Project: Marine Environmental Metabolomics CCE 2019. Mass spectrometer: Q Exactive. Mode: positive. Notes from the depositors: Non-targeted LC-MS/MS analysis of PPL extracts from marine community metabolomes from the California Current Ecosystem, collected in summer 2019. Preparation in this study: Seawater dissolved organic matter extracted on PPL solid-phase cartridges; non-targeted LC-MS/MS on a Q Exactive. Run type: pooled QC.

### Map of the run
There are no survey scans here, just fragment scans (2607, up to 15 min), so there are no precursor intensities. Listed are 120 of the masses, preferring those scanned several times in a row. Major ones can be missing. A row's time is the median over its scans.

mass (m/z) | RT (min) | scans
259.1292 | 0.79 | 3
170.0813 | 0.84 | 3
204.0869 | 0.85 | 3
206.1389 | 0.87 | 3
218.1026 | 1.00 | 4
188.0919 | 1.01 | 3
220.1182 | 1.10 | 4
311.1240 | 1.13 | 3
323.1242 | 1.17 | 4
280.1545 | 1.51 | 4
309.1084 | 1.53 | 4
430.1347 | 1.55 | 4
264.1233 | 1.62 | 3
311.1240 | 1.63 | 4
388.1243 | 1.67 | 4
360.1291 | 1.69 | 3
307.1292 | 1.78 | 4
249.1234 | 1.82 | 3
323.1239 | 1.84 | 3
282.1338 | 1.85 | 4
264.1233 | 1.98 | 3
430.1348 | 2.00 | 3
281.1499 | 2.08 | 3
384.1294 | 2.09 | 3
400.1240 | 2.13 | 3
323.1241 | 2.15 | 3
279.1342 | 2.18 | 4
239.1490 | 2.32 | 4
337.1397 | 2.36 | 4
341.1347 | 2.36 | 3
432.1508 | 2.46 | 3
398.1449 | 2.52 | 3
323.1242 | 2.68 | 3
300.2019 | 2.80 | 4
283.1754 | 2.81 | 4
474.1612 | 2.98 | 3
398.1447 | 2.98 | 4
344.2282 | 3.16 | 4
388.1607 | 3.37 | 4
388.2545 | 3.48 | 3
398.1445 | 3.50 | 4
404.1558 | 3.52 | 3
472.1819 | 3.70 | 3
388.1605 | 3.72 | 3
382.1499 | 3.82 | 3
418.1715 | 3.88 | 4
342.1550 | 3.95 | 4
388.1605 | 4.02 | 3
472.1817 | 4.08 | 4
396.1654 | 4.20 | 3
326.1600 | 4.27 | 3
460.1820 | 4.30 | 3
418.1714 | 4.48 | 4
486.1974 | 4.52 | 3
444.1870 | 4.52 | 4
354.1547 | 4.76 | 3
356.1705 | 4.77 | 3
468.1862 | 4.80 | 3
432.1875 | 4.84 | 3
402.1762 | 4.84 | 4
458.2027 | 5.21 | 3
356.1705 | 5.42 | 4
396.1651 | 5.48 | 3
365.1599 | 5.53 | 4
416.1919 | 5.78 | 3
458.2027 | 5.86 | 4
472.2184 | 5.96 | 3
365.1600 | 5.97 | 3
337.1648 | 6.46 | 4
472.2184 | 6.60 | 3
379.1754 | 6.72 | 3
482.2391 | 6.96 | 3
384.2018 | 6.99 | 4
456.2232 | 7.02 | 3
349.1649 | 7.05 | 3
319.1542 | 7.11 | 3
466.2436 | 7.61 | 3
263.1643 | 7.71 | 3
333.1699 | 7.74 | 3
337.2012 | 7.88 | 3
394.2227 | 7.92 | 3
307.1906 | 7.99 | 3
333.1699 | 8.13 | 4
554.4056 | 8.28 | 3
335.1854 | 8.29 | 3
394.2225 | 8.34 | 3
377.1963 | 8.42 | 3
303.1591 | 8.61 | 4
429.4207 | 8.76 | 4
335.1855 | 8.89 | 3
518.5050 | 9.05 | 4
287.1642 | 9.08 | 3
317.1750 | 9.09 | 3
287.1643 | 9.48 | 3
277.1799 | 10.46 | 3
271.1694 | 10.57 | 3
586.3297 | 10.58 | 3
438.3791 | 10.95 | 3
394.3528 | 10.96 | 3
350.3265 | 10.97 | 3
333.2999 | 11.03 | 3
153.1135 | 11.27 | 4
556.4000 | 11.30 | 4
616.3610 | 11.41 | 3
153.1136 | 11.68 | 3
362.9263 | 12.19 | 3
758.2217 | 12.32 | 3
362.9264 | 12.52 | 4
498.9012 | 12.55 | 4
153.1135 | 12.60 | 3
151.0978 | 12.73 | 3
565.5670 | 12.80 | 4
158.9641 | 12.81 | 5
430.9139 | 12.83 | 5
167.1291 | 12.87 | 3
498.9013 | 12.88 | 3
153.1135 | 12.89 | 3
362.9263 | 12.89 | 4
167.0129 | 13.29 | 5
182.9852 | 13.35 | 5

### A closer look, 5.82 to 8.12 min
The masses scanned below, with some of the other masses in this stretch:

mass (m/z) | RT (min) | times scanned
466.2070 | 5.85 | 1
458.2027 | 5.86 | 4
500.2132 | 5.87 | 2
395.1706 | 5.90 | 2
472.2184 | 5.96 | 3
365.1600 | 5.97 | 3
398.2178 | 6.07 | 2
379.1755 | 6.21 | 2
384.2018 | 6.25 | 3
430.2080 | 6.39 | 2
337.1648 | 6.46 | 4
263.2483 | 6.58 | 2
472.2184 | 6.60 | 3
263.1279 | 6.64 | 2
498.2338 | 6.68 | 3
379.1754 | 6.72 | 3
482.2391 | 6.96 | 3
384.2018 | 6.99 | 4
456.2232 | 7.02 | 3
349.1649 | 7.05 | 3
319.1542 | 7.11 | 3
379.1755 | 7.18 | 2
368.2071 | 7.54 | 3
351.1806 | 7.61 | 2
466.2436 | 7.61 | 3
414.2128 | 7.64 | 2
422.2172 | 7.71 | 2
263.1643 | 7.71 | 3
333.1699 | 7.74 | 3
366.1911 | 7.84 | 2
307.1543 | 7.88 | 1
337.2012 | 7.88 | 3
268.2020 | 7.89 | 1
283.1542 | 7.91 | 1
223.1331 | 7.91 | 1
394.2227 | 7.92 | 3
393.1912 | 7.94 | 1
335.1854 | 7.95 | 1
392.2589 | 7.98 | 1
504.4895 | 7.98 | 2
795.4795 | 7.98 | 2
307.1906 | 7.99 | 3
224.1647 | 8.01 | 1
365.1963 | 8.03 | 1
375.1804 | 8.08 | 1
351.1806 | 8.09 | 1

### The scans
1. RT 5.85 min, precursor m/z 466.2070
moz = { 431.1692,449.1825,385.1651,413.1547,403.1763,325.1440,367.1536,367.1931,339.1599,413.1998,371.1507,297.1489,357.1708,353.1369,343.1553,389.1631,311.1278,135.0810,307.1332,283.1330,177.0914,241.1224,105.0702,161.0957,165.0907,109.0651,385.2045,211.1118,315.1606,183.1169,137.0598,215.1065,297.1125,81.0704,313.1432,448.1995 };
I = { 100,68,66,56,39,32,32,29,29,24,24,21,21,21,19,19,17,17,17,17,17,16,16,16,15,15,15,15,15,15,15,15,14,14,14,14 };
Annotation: Likely formula C23H28O9 ([M+NH4]+, ion C23H32NO9+).
Peak assignments:
81.0704 = C6H9+
105.0702 = C8H9+
109.0651 = C7H9O+
135.0810 = C9H11O+
137.0598 = C8H9O2+
165.0907 = C10H13O2+
177.0914 = C11H13O2+
183.1169 = C14H15+
211.1118 = C15H15O+
241.1224 = C16H17O2+
283.1330 = C18H19O3+ (C5H13NO6 lost)
297.1489 = C19H21O3+ (C4H11NO6 lost)
307.1332 = C20H19O3+
315.1606 = C19H23O4+ (C4H9NO5 lost)
325.1440 = C20H21O4+
339.1599 = C21H23O4+
343.1553 = C20H23O5+ (C3H9NO4 lost)
357.1708 = C21H25O5+ (C2H7NO4 lost)
371.1507 = C21H23O6+
385.1651 = C22H25O6+
403.1763 = C22H27O7+ (CH5NO2 lost)
448.1995 = C23H30NO8+ (H2O lost)
449.1825 = C23H29O9+ (NH3 lost)

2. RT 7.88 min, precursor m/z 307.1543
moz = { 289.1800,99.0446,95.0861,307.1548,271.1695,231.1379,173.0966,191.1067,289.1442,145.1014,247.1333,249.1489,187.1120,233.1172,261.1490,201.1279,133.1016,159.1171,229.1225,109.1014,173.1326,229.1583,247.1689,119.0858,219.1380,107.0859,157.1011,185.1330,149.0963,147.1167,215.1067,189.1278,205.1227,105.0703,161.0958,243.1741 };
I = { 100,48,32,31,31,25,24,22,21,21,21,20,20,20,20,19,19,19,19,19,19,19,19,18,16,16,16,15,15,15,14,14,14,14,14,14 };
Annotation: Likely formula C17H22O5 ([M+H]+, ion C17H23O5+).
Candidates for C17H22O5 [M+H]+, with the chance of each:
0.49 Tenulin, CC1CC2OC(=O)C3(C)C2C(OC3(C)O)C2(C)C(=O)C=CC12
0.04 CC(=O)OC1C2(C)C(=CCCC2C)CC23OC(=O)C(C)C12O3
0.47 none of these
Peak assignments:
95.0861 = C7H11+
99.0446 = C5H7O2+
105.0703 = C8H9+
107.0859 = C8H11+
109.1014 = C8H13+ (C9H10O5 lost)
119.0858 = C9H11+ (C8H12O5 lost)
133.1016 = C10H13+ (C7H10O5 lost)
147.1167 = C11H15+ (C6H8O5 lost)
149.0963 = C10H13O+ (C7H10O4 lost)
157.1011 = C12H13+ (C5H10O5 lost)
159.1171 = C12H15+ (C5H8O5 lost)
161.0958 = C11H13O+ (C6H10O4 lost)
173.0966 = C12H13O+ (C5H10O4 lost)
173.1326 = C13H17+ (C4H6O5 lost)
185.1330 = C14H17+ (C3H6O5 lost)
187.1120 = C13H15O+ (C4H8O4 lost)
189.1278 = C13H17O+ (C4H6O4 lost)
191.1067 = C12H15O2+ (C5H8O3 lost)
201.1279 = C14H17O+ (C3H6O4 lost)
205.1227 = C13H17O2+ (C4H6O3 lost)
215.1067 = C14H15O2+ (C3H8O3 lost)
219.1380 = C14H19O2+ (C3H4O3 lost)
229.1225 = C15H17O2+ (C2H6O3 lost)
233.1172 = C14H17O3+ (C3H6O2 lost)
247.1333 = C15H19O3+ (C2H4O2 lost)
249.1489 = C15H21O3+ (C2H2O2 lost)
261.1490 = C16H21O3+ (CH2O2 lost)
289.1442 = C17H21O4+ (H2O lost)
307.1548 = precursor

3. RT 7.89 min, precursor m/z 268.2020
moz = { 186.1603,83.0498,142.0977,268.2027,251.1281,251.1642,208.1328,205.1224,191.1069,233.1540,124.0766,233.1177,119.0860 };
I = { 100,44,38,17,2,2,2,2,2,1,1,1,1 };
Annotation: Tentative composition C14H26N3O2+.
Peak assignments:
83.0498 = C5H7O+ (C9H19N3O lost)
142.0977 = C6H12N3O+ (C8H14O lost)
186.1603 = C9H20N3O+ (C5H6O lost)
268.2027 = precursor

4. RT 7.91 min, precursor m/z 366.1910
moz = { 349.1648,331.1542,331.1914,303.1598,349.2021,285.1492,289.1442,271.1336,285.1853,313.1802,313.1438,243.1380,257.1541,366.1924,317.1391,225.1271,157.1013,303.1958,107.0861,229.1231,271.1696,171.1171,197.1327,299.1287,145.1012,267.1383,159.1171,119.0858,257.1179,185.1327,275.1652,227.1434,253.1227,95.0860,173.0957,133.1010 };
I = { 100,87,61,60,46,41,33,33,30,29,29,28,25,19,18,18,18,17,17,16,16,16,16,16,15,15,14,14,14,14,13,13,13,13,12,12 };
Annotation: Likely formula C19H24O6 ([M+NH4]+, ion C19H28NO6+).
Peak assignments:
95.0860 = C7H11+
107.0861 = C8H11+
119.0858 = C9H11+
133.1010 = C10H13+
157.1013 = C12H13+
159.1171 = C12H15+
171.1171 = C13H15+ (C6H13NO6 lost)
185.1327 = C14H17+ (C5H11NO6 lost)
197.1327 = C15H17+ (C4H11NO6 lost)
227.1434 = C16H19O+ (C3H9NO5 lost)
229.1231 = C15H17O2+ (C4H11NO4 lost)
243.1380 = C16H19O2+ (C3H9NO4 lost)
253.1227 = C17H17O2+
257.1179 = C16H17O3+
257.1541 = C17H21O2+ (C2H7NO4 lost)
267.1383 = C18H19O2+
271.1336 = C17H19O3+
271.1696 = C18H23O2+ (CH5NO4 lost)
275.1652 = C17H23O3+ (C2H5NO3 lost)
285.1492 = C18H21O3+
289.1442 = C17H21O4+ (C2H7NO2 lost)
299.1287 = C18H19O4+
303.1598 = C18H23O4+ (CH5NO2 lost)
313.1438 = C19H21O4+ (2 H2O + NH3 lost)
317.1391 = C18H21O5+
366.1924 = precursor

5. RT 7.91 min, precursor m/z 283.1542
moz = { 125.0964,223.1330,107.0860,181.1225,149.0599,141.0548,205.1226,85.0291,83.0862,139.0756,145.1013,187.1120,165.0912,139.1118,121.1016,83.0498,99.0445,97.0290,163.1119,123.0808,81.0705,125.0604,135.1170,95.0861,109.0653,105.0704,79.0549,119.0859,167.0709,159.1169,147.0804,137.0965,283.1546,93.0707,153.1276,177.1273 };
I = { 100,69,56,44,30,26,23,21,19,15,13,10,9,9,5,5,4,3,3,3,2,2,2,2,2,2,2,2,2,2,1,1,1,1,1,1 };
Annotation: Likely formula C15H22O5 ([M+H]+, ion C15H23O5+).
Peak assignments:
83.0498 = C5H7O+
83.0862 = C6H11+
85.0291 = C4H5O2+ (C11H18O3 lost)
99.0445 = C5H7O2+ (C10H16O3 lost)
107.0860 = C8H11+ (C7H12O5 lost)
121.1016 = C9H13+ (C6H10O5 lost)
125.0964 = C8H13O+ (C7H10O4 lost)
139.0756 = C8H11O2+ (C7H12O3 lost)
139.1118 = C9H15O+ (C6H8O4 lost)
141.0548 = C7H9O3+ (C8H14O2 lost)
149.0599 = C9H9O2+ (C6H14O3 lost)
165.0912 = C10H13O2+ (C5H10O3 lost)
181.1225 = C11H17O2+ (C4H6O3 lost)
187.1120 = C13H15O+
205.1226 = C13H17O2+ (C2H6O3 lost)
223.1330 = C13H19O3+ (C2H4O2 lost)
283.1546 = precursor

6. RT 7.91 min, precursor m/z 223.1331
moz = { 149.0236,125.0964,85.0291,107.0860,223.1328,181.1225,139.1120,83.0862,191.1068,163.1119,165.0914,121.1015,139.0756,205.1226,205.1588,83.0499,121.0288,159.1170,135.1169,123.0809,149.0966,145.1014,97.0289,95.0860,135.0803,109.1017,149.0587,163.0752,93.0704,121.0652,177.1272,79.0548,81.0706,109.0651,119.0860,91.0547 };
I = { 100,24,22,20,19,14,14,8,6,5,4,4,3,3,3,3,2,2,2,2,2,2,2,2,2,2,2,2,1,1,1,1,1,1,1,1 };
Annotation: Composition C13H19O3+; not identified further.

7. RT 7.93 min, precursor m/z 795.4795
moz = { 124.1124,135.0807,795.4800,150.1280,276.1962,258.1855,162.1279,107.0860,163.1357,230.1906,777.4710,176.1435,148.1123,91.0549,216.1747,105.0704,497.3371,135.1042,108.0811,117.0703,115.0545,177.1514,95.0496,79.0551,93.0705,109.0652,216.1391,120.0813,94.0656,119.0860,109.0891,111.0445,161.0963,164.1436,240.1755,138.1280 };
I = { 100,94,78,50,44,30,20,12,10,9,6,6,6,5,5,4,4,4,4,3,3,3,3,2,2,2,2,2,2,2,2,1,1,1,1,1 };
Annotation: By mass alone: 162.1279 C11H16N+, 150.1280 C10H16N+, 148.1123 C10H14N+, 135.0807 C9H11O+, 124.1124 C8H14N+, 107.0860 C8H11+.

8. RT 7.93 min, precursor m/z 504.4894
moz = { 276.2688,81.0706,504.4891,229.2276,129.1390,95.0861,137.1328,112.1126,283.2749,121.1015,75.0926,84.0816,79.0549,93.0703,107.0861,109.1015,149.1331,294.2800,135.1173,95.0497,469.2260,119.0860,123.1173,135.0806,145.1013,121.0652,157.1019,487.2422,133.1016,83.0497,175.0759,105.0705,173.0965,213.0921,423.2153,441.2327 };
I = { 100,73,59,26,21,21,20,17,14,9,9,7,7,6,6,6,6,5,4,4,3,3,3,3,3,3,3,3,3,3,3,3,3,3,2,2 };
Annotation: Tentative composition C32H62N3O+. Another ion of the same compound would help confirm this.
Peak assignments:
75.0926 = C3H11N2+
79.0549 = C6H7+
81.0706 = C6H9+
84.0816 = C5H10N+
93.0703 = C7H9+
95.0861 = C7H11+
107.0861 = C8H11+
109.1015 = C8H13+
112.1126 = C7H14N+
121.1015 = C9H13+
129.1390 = C7H17N2+
135.1173 = C10H15+
137.1328 = C10H17+
149.1331 = C11H17+
229.2276 = C13H29N2O+
276.2688 = C19H34N+
283.2749 = C17H35N2O+
294.2800 = C19H36NO+
504.4891 = precursor

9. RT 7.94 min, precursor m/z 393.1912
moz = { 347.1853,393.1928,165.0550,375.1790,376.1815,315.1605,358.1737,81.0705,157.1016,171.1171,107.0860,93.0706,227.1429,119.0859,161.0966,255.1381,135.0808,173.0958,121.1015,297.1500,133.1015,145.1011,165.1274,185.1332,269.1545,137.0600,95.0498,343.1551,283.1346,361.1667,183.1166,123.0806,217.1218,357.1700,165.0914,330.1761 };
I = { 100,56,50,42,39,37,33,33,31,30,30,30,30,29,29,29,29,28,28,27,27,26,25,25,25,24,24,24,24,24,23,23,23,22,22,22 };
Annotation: Likely formula C21H28O7 ([M+H]+, ion C21H29O7+).
Peak assignments:
81.0705 = C6H9+
93.0706 = C7H9+
95.0498 = C6H7O+
107.0860 = C8H11+
119.0859 = C9H11+
121.1015 = C9H13+
123.0806 = C8H11O+
133.1015 = C10H13+
135.0808 = C9H11O+
137.0600 = C8H9O2+
157.1016 = C12H13+
161.0966 = C11H13O+
165.0550 = C9H9O3+
165.0914 = C10H13O2+
165.1274 = C11H17O+
171.1171 = C13H15+
173.0958 = C12H13O+
183.1166 = C14H15+
185.1332 = C14H17+
255.1381 = C17H19O2+ (C4H10O5 lost)
269.1545 = C18H21O2+ (C3H8O5 lost)
283.1346 = C18H19O3+
297.1500 = C19H21O3+
315.1605 = C19H23O4+ (C2H6O3 lost)
343.1551 = C20H23O5+
361.1667 = C20H25O6+ (CH4O lost)
393.1928 = precursor

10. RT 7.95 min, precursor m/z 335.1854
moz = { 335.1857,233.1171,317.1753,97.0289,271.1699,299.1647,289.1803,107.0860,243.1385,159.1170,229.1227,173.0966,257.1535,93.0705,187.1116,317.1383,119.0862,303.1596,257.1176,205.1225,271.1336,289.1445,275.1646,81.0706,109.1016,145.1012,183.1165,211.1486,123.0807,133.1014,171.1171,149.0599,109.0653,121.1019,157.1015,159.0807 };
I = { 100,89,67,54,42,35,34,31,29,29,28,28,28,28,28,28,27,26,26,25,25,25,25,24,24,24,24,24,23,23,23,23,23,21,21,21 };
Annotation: Composition C19H27O5+; not identified further.
Peak assignments:
81.0706 = C6H9+
93.0705 = C7H9+
97.0289 = C5H5O2+
107.0860 = C8H11+
109.0653 = C7H9O+
109.1016 = C8H13+
119.0862 = C9H11+
121.1019 = C9H13+
123.0807 = C8H11O+
133.1014 = C10H13+
149.0599 = C9H9O2+ (C10H18O3 lost)
157.1015 = C12H13+ (C7H14O5 lost)
159.0807 = C11H11O+ (C8H16O4 lost)
159.1170 = C12H15+ (C7H12O5 lost)
171.1171 = C13H15+ (C6H12O5 lost)
173.0966 = C12H13O+ (C7H14O4 lost)
187.1116 = C13H15O+ (C6H12O4 lost)
205.1225 = C13H17O2+ (C6H10O3 lost)
211.1486 = C16H19+ (C3H8O5 lost)
229.1227 = C15H17O2+ (C4H10O3 lost)
243.1385 = C16H19O2+ (C3H8O3 lost)
257.1176 = C16H17O3+
271.1336 = C17H19O3+
271.1699 = C18H23O2+ (CH2O2 + H2O lost)
275.1646 = C17H23O3+ (C2H4O2 lost)
289.1445 = C17H21O4+ (C2H6O lost)
289.1803 = C18H25O3+ (CH2O2 lost)
299.1647 = C19H23O3+ (2 H2O lost)
303.1596 = C18H23O4+ (CH4O lost)
317.1753 = C19H25O4+ (H2O lost)
335.1857 = precursor

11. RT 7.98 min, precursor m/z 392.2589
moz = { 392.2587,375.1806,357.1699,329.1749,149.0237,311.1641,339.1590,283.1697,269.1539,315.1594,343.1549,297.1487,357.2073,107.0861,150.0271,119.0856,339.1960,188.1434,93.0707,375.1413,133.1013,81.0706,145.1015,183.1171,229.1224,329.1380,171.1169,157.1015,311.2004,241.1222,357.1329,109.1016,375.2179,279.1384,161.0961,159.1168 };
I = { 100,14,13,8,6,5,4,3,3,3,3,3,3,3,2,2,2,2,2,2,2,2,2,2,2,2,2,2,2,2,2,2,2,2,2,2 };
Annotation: By mass alone: 157.1015 C12H13+, 149.0237 C8H5O3+, 133.1013 C10H13+, 119.0856 C9H11+, 109.1016 C8H13+, 107.0861 C8H11+, 93.0707 C7H9+, 81.0706 C6H9+.

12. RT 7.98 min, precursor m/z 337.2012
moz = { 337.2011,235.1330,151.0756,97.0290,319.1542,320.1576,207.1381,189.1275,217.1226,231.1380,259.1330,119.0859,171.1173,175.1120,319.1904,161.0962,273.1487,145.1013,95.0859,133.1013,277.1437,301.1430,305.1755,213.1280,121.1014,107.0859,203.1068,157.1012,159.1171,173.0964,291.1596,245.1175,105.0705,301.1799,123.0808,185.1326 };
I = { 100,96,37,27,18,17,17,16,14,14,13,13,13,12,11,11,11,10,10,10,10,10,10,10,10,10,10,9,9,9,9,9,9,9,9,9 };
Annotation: Likely formula C19H28O5 ([M+H]+, ion C19H29O5+).
Peak assignments:
95.0859 = C7H11+
97.0290 = C5H5O2+
105.0705 = C8H9+
107.0859 = C8H11+
119.0859 = C9H11+
121.1014 = C9H13+
123.0808 = C8H11O+
133.1013 = C10H13+
151.0756 = C9H11O2+ (C10H18O3 lost)
157.1012 = C12H13+ (C7H16O5 lost)
159.1171 = C12H15+ (C7H14O5 lost)
161.0962 = C11H13O+ (C8H16O4 lost)
171.1173 = C13H15+ (C6H14O5 lost)
173.0964 = C12H13O+ (C7H16O4 lost)
175.1120 = C12H15O+ (C7H14O4 lost)
185.1326 = C14H17+ (C5H12O5 lost)
189.1275 = C13H17O+ (C6H12O4 lost)
203.1068 = C13H15O2+ (C6H14O3 lost)
207.1381 = C13H19O2+ (C6H10O3 lost)
217.1226 = C14H17O2+ (C5H12O3 lost)
231.1380 = C15H19O2+ (C4H10O3 lost)
235.1330 = C14H19O3+ (C5H10O2 lost)
259.1330 = C16H19O3+
273.1487 = C17H21O3+
277.1437 = C16H21O4+ (C3H8O lost)
291.1596 = C17H23O4+ (C2H6O lost)
305.1755 = C18H25O4+ (CH4O lost)
337.2011 = precursor

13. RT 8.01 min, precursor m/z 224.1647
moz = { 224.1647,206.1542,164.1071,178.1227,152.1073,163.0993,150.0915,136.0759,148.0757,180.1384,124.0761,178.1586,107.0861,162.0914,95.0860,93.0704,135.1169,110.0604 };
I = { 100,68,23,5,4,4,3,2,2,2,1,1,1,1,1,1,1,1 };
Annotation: Likely formula C13H21NO2 ([M+H]+, ion C13H22NO2+).
Peak assignments:
150.0915 = C9H12NO+ (C4H10O lost)
152.1073 = C9H14NO+ (C4H8O lost)
164.1071 = C10H14NO+ (C3H8O lost)
178.1227 = C11H16NO+ (C2H6O lost)
206.1542 = C13H20NO+ (H2O lost)
224.1647 = precursor

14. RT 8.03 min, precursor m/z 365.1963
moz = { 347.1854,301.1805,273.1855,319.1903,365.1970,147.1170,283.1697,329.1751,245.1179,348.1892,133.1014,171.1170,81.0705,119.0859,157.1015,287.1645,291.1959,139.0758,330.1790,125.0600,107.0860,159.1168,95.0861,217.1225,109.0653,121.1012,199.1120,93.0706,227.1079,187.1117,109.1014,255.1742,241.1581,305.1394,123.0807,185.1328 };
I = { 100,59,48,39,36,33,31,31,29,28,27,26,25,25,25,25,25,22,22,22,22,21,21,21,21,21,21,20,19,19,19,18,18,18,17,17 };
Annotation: Likely formula C20H28O6 ([M+H]+, ion C20H29O6+).
Peak assignments:
81.0705 = C6H9+
93.0706 = C7H9+
95.0861 = C7H11+
107.0860 = C8H11+
109.0653 = C7H9O+
109.1014 = C8H13+
119.0859 = C9H11+
121.1012 = C9H13+
123.0807 = C8H11O+
125.0600 = C7H9O2+
133.1014 = C10H13+
139.0758 = C8H11O2+
147.1170 = C11H15+
157.1015 = C12H13+
159.1168 = C12H15+
171.1170 = C13H15+ (C7H14O6 lost)
185.1328 = C14H17+ (C6H12O6 lost)
187.1117 = C13H15O+ (C7H14O5 lost)
199.1120 = C14H15O+ (C6H14O5 lost)
217.1225 = C14H17O2+ (C6H12O4 lost)
245.1179 = C15H17O3+ (C5H12O3 lost)
273.1855 = C18H25O2+ (C2H4O4 lost)
283.1697 = C19H23O2+
287.1645 = C18H23O3+ (C2H6O3 lost)
291.1959 = C18H27O3+ (C2H2O3 lost)
301.1805 = C19H25O3+ (CH2O2 + H2O lost)
305.1394 = C17H21O5+ (C3H8O lost)
329.1751 = C20H25O4+ (2 H2O lost)
365.1970 = precursor

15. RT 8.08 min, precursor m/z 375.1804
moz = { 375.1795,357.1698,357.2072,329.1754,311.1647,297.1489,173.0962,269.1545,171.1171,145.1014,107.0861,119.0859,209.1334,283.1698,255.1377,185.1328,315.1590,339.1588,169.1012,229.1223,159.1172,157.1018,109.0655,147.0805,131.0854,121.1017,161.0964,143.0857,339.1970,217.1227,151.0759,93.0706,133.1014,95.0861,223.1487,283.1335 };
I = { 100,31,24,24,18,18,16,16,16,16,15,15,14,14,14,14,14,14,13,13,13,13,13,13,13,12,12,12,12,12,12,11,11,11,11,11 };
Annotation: Composition C21H27O6+; not identified further.
Peak assignments:
93.0706 = C7H9+
95.0861 = C7H11+
107.0861 = C8H11+
109.0655 = C7H9O+
119.0859 = C9H11+
121.1017 = C9H13+
131.0854 = C10H11+
133.1014 = C10H13+
143.0857 = C11H11+
147.0805 = C10H11O+
151.0759 = C9H11O2+
157.1018 = C12H13+
159.1172 = C12H15+
161.0964 = C11H13O+
169.1012 = C13H13+
171.1171 = C13H15+
173.0962 = C12H13O+
185.1328 = C14H17+ (C7H10O6 lost)
209.1334 = C16H17+ (C5H10O6 lost)
217.1227 = C14H17O2+ (C7H10O4 lost)
223.1487 = C17H19+ (C4H8O6 lost)
229.1223 = C15H17O2+ (C6H10O4 lost)
269.1545 = C18H21O2+ (C3H6O4 lost)
283.1335 = C18H19O3+ (C3H8O3 lost)
283.1698 = C19H23O2+ (C2H4O4 lost)
297.1489 = C19H21O3+ (C2H6O3 lost)
311.1647 = C20H23O3+ (CH2O2 + H2O lost)
329.1754 = C20H25O4+ (CH2O2 lost)
375.1795 = precursor

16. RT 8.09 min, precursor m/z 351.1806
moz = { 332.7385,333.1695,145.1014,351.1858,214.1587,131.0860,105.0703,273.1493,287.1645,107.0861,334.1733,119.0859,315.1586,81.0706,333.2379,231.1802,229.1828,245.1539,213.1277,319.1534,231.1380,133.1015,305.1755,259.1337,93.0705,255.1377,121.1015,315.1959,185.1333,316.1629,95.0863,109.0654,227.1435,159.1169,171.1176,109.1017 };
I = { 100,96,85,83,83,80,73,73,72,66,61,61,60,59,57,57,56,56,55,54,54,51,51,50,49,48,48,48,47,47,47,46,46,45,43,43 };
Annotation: Likely formula C19H26O6 ([M+H]+, ion C19H27O6+).
Peak assignments:
81.0706 = C6H9+
93.0705 = C7H9+
95.0863 = C7H11+
105.0703 = C8H9+
107.0861 = C8H11+
109.0654 = C7H9O+
109.1017 = C8H13+
119.0859 = C9H11+
121.1015 = C9H13+
131.0860 = C10H11+
133.1015 = C10H13+
159.1169 = C12H15+ (C7H12O6 lost)
171.1176 = C13H15+ (C6H12O6 lost)
185.1333 = C14H17+ (C5H10O6 lost)
213.1277 = C15H17O+ (C4H10O5 lost)
227.1435 = C16H19O+ (C3H8O5 lost)
231.1380 = C15H19O2+ (C4H8O4 lost)
245.1539 = C16H21O2+ (C3H6O4 lost)
259.1337 = C16H19O3+ (C3H8O3 lost)
273.1493 = C17H21O3+ (C2H6O3 lost)
287.1645 = C18H23O3+ (CH2O2 + H2O lost)
305.1755 = C18H25O4+ (CH2O2 lost)
351.1858 = precursor

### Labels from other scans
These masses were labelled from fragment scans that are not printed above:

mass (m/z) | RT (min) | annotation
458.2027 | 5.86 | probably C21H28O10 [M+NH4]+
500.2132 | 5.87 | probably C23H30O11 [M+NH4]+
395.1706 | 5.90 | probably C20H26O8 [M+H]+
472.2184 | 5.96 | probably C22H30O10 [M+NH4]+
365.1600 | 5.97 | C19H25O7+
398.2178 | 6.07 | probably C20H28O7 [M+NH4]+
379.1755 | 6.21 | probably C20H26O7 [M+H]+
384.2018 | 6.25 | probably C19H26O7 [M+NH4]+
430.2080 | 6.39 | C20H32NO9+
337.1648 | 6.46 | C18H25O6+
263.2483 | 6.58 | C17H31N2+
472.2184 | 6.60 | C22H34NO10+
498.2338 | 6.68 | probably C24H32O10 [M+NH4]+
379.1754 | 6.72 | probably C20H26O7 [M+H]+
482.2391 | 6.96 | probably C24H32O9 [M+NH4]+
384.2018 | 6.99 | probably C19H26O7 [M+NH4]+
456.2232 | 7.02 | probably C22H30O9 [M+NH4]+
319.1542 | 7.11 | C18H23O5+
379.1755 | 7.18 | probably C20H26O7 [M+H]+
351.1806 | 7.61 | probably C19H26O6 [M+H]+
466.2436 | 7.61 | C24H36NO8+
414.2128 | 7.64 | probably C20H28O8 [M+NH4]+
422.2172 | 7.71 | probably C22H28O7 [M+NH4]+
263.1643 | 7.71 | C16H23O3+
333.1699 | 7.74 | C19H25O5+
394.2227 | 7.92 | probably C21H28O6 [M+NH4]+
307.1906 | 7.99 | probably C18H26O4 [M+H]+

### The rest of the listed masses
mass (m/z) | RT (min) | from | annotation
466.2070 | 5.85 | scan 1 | probably C23H28O9 [M+NH4]+
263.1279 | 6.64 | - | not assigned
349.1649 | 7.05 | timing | probably [M+H-H2O]+ of the molecule that gives 384.2018 (C19H26O7)
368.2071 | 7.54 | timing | probably [M+NH4]+ of the molecule that gives 351.1806 (C19H26O6)
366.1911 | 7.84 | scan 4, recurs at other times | probably C19H24O6 [M+NH4]+ (perhaps background, or a peak's tail)
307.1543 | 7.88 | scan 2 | probably C17H22O5 [M+H]+
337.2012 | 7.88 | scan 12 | probably C19H28O5 [M+H]+
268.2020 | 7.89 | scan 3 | tentatively C14H26N3O2+
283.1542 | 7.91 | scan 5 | probably C15H22O5 [M+H]+
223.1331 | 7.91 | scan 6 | probably C13H19O3+
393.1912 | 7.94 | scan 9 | probably C21H28O7 [M+H]+
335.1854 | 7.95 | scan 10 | C19H27O5+
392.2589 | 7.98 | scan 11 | not assigned
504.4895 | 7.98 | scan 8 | tentatively C32H62N3O+
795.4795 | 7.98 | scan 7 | not assigned
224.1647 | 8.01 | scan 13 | probably C13H21NO2 [M+H]+
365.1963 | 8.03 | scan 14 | probably C20H28O6 [M+H]+
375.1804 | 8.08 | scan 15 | C21H27O6+
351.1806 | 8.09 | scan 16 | probably C19H26O6 [M+H]+

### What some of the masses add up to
- At 6.99 min, 2 masses probably come from one molecule, C19H26O7: 384.2018 [M+NH4]+ and 349.1649 [M+H-H2O]+.
- At 7.61 min, 2 masses probably come from one molecule, C19H26O6: 351.1806 [M+H]+ and 368.2071 [M+NH4]+.